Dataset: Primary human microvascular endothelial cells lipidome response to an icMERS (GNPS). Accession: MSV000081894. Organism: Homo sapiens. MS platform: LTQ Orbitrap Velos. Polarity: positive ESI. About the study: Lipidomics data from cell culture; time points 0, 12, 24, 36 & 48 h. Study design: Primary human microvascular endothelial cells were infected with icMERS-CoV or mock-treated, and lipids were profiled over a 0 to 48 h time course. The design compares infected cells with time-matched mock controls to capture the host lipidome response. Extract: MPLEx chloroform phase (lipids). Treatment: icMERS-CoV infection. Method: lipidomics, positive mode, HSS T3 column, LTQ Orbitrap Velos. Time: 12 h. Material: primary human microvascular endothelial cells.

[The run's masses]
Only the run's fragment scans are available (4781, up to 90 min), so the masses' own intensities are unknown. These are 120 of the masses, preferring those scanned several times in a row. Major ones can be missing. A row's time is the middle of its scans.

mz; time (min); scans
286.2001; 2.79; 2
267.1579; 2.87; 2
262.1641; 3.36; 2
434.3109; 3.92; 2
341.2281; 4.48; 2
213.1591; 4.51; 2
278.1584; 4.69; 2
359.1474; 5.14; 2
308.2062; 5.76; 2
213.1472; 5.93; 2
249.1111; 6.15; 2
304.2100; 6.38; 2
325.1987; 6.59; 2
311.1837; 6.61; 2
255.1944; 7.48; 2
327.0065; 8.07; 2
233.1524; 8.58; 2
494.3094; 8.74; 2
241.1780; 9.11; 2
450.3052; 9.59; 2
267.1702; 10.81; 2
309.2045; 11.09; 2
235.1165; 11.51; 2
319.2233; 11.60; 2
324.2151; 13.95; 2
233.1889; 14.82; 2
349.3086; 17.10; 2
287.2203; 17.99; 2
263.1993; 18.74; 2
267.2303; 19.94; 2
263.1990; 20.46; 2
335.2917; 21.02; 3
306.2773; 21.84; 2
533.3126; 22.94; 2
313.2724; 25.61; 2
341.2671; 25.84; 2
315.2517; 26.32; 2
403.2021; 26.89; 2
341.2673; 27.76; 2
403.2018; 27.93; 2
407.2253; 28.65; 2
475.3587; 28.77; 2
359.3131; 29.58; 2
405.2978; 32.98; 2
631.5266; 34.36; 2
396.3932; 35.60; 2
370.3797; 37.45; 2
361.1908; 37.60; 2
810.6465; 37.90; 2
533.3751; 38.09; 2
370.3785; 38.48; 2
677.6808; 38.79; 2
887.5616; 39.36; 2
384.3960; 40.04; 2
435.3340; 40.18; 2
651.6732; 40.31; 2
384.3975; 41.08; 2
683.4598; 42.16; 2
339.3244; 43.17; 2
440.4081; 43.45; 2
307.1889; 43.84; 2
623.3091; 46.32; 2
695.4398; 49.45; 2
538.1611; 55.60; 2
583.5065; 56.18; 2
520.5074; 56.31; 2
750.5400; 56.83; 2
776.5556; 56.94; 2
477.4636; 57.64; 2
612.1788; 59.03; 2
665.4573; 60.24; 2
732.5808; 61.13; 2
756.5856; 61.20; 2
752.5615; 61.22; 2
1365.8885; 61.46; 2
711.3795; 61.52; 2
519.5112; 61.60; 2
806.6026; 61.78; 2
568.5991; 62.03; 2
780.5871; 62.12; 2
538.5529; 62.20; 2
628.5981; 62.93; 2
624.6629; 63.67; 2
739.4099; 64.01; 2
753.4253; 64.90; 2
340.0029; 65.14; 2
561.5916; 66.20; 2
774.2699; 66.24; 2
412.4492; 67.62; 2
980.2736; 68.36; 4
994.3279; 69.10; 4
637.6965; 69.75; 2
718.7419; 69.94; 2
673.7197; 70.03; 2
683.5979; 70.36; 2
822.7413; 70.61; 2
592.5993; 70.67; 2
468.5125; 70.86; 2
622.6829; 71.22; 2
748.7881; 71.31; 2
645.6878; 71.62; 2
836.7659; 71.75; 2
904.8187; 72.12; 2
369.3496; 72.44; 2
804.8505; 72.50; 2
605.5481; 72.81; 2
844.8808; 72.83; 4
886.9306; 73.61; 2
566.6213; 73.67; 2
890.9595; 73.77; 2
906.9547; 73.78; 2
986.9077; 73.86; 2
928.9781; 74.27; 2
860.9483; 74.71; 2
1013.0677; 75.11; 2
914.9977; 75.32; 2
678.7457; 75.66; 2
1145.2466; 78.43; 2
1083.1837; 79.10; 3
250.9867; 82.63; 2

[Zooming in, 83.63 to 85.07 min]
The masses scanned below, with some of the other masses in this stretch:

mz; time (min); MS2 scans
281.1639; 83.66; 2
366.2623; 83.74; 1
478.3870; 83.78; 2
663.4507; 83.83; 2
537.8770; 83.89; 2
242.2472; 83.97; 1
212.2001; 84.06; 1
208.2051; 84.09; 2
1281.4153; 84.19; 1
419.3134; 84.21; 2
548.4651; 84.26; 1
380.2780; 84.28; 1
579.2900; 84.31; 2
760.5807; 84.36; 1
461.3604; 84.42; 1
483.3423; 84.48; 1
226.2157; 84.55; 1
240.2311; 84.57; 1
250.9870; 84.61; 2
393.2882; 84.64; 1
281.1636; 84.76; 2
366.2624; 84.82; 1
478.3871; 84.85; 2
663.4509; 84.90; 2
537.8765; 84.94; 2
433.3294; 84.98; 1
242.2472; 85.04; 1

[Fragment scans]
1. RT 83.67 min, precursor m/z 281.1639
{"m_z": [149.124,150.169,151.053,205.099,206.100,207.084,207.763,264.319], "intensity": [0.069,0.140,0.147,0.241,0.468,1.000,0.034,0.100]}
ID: Tentative composition C18H21N2O+. A better scan would help confirm this. Some main peaks are unassigned, so the spectrum may be mixed.

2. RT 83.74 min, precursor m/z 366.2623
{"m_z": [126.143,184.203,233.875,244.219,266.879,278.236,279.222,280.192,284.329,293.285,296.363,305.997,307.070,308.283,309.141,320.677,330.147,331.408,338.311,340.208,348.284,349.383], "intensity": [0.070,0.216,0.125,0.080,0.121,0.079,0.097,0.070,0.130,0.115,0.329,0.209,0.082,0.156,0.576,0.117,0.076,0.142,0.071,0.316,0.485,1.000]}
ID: Tentative composition C21H36NO4+. Some main peaks are unassigned, so the spectrum may be mixed.

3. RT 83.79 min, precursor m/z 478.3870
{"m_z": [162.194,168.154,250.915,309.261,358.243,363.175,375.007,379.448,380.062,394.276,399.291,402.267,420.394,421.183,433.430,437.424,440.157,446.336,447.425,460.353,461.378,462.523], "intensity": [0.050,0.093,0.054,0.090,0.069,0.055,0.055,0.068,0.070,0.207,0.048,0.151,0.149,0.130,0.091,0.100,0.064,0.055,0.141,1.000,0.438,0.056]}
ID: Tentative composition C29H52NO4+. Some main peaks are unassigned, so the spectrum may be mixed.

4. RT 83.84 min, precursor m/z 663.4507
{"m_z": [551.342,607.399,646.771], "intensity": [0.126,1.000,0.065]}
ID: Ion formula C42H64O4P+; adduct and structure open. A better scan would help confirm this. Some main peaks are unassigned, so the spectrum may be mixed.

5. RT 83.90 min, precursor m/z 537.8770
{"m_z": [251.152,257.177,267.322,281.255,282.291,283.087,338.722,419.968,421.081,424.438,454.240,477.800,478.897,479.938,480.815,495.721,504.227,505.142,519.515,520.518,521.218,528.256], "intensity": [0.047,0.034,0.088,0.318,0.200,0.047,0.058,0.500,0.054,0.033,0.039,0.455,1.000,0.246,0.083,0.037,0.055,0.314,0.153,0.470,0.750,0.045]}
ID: Reads as inorganic or metal-containing ion. A better scan would help confirm this. Estimated probability 0.78.

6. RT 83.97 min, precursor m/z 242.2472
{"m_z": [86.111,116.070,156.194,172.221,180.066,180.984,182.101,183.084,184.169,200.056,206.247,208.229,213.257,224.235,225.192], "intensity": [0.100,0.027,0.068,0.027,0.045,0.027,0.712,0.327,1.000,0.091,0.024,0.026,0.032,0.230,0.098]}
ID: Tentative composition C15H32NO+.

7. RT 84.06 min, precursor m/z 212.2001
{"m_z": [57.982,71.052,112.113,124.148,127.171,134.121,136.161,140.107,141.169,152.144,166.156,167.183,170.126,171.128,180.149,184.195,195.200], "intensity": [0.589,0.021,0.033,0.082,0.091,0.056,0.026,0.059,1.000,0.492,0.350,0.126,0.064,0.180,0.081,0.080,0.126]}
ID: Tentative composition C13H26NO+. A better scan would help confirm this. Some main peaks are unassigned, so the spectrum may be mixed.

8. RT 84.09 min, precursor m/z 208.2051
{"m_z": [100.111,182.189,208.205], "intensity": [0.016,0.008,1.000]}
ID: Ion formula C14H26N+; adduct and structure open. Estimated probability 0.98.
Peak formulas, by exact mass: 208.205: C14H26N+ precursor; 182.189: C12H24N+; 100.111: C6H14N+

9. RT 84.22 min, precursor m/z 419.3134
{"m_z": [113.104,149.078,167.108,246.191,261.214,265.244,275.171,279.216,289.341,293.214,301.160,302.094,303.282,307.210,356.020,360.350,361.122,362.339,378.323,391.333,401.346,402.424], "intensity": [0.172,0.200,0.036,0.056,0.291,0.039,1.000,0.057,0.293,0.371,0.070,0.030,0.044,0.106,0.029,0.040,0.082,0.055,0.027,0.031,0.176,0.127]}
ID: Tentative composition C26H43O4+. A better scan would help confirm this. Some main peaks are unassigned, so the spectrum may be mixed.

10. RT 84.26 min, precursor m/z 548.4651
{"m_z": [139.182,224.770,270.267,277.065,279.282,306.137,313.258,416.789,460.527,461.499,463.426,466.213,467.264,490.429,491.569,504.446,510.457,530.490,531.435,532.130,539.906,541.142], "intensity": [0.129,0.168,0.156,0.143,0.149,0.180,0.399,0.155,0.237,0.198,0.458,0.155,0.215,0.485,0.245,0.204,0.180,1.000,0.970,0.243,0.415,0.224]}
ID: Tentative composition C34H62NO4+. A better scan would help confirm this.

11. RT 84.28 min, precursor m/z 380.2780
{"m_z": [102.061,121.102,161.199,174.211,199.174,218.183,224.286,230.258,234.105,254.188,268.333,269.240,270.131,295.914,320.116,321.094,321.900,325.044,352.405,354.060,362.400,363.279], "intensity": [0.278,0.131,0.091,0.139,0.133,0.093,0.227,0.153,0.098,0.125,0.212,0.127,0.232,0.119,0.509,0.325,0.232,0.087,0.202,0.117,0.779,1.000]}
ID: Tentative composition C22H38NO4+.

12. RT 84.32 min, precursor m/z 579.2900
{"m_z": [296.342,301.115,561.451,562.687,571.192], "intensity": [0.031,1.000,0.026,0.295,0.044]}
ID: Tentative composition C32H44NaO8+. A better scan would help confirm this. Some main peaks are unassigned, so the spectrum may be mixed.

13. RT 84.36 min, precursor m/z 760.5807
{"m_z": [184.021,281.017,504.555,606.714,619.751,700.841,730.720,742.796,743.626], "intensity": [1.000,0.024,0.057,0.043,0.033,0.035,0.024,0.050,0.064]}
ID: Tentative composition C42H83NO8P+.

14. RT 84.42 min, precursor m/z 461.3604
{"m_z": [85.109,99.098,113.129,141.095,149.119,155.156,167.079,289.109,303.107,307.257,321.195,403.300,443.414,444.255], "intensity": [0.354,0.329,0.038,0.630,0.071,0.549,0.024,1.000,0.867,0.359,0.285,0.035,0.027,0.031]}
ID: Tentative composition C29H49O4+. Another ion of the same compound would help confirm this. Some main peaks are unassigned, so the spectrum may be mixed.

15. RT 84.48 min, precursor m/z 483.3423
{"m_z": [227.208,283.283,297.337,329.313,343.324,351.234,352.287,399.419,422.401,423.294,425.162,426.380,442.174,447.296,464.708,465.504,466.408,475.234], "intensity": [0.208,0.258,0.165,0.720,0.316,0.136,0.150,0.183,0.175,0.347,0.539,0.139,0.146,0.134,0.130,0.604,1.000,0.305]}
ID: Tentative composition C29H48NaO4+. Another ion of the same compound would help confirm this.

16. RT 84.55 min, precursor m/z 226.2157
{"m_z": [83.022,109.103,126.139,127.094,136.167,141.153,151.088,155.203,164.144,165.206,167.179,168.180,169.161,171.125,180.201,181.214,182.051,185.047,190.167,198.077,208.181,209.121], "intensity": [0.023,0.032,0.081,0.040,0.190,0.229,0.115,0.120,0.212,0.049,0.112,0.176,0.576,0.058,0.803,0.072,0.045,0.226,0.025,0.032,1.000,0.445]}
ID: Small ions: 167.179 C12H23+.

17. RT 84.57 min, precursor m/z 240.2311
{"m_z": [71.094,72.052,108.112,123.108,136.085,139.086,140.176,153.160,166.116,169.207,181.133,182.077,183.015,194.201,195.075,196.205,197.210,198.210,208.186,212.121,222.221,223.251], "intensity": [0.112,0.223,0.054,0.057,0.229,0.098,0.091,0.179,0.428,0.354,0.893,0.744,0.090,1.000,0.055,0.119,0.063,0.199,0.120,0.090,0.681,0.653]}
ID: Likely formula C15H29NO ([M+H]+, ion C15H30NO+).

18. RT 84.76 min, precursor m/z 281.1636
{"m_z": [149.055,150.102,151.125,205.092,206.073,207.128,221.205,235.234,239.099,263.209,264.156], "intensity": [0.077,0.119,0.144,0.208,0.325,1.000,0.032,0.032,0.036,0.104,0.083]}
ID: Tentative composition C18H21N2O+. A better scan would help confirm this. Some main peaks are unassigned, so the spectrum may be mixed.

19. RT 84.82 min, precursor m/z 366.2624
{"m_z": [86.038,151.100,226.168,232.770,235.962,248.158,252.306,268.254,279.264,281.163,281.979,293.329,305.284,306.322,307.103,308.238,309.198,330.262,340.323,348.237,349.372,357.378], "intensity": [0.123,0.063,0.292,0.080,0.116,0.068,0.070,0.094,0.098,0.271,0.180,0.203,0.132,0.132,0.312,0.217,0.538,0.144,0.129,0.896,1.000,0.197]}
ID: Tentative composition C21H36NO4+. A better scan would help confirm this. Some main peaks are unassigned, so the spectrum may be mixed.

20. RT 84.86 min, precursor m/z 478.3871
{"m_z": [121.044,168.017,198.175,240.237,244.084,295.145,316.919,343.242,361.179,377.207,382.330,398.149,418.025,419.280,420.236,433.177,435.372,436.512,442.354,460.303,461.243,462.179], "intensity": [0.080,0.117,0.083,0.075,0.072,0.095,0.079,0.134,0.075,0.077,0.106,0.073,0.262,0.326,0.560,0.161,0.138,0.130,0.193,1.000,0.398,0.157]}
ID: Tentative composition C29H52NO4+. A better scan would help confirm this.

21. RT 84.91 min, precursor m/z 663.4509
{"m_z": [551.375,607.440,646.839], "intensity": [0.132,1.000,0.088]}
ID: Ion formula C42H64O4P+; adduct and structure open. A better scan would help confirm this. Some main peaks are unassigned, so the spectrum may be mixed.

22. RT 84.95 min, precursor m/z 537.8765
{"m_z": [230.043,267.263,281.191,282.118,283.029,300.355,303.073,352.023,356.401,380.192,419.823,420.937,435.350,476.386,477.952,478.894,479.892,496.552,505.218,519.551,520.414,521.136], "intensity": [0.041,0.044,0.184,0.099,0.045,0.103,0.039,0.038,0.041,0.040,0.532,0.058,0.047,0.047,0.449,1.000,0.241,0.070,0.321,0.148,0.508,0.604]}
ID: Reads as inorganic or metal-containing ion. A better scan would help confirm this. Estimated probability 0.78.

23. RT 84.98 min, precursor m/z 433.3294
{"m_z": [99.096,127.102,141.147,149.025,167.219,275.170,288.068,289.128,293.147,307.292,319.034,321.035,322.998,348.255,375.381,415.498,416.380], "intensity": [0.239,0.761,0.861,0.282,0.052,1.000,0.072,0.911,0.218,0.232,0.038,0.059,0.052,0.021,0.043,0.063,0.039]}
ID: Tentative composition C27H45O4+. A better scan would help confirm this. Some main peaks are unassigned, so the spectrum may be mixed.

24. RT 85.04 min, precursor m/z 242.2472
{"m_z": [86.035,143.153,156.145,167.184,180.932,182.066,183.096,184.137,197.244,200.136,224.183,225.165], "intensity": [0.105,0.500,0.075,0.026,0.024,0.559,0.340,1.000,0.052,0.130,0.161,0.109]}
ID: Tentative composition C15H32NO+. A better scan would help confirm this. Some main peaks are unassigned, so the spectrum may be mixed.

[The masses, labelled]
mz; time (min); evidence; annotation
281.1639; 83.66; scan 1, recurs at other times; tentatively C18H21N2O+ (the spectrum may be mixed) (perhaps background, or a peak's tail)
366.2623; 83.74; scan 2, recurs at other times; tentatively C21H36NO4+ (the spectrum may be mixed) (perhaps background, or a peak's tail)
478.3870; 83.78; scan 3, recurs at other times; tentatively C29H52NO4+ (the spectrum may be mixed) (perhaps background, or a peak's tail)
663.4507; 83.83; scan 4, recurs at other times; probably C42H64O4P+ (the spectrum may be mixed) (perhaps background, or a peak's tail)
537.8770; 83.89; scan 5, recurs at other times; probably an inorganic or metal-containing ion (perhaps background, or a peak's tail)
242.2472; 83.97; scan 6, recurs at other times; tentatively C15H32NO+ (perhaps background, or a peak's tail)
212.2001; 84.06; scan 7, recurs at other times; tentatively C13H26NO+ (the spectrum may be mixed) (perhaps background, or a peak's tail)
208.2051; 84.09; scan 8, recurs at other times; C14H26N+ (perhaps background, or a peak's tail)
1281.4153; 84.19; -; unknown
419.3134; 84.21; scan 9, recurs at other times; tentatively C26H43O4+ (the spectrum may be mixed) (perhaps background, or a peak's tail)
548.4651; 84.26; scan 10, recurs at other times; tentatively C34H62NO4+ (perhaps background, or a peak's tail)
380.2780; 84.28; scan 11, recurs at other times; tentatively C22H38NO4+ (perhaps background, or a peak's tail)
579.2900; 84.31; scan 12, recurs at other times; tentatively C32H44NaO8+ (the spectrum may be mixed) (perhaps background, or a peak's tail)
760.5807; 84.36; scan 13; tentatively C42H83NO8P+
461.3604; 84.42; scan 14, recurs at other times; tentatively C29H49O4+ (the spectrum may be mixed) (perhaps background, or a peak's tail)
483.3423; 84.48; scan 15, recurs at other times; tentatively C29H48NaO4+ (perhaps background, or a peak's tail)
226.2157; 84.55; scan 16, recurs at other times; unknown (perhaps background, or a peak's tail)
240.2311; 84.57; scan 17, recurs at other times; probably C15H29NO [M+H]+ (perhaps background, or a peak's tail)
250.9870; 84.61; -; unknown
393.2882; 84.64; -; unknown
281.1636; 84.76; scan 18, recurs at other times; tentatively C18H21N2O+ (the spectrum may be mixed) (perhaps background, or a peak's tail)
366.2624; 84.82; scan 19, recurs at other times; tentatively C21H36NO4+ (the spectrum may be mixed) (perhaps background, or a peak's tail)
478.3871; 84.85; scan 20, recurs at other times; tentatively C29H52NO4+ (perhaps background, or a peak's tail)
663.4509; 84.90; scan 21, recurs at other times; probably C42H64O4P+ (the spectrum may be mixed) (perhaps background, or a peak's tail)
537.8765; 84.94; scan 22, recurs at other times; probably an inorganic or metal-containing ion (perhaps background, or a peak's tail)
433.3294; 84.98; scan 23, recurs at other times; tentatively C27H45O4+ (the spectrum may be mixed) (perhaps background, or a peak's tail)
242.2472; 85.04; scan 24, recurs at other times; tentatively C15H32NO+ (the spectrum may be mixed) (perhaps background, or a peak's tail)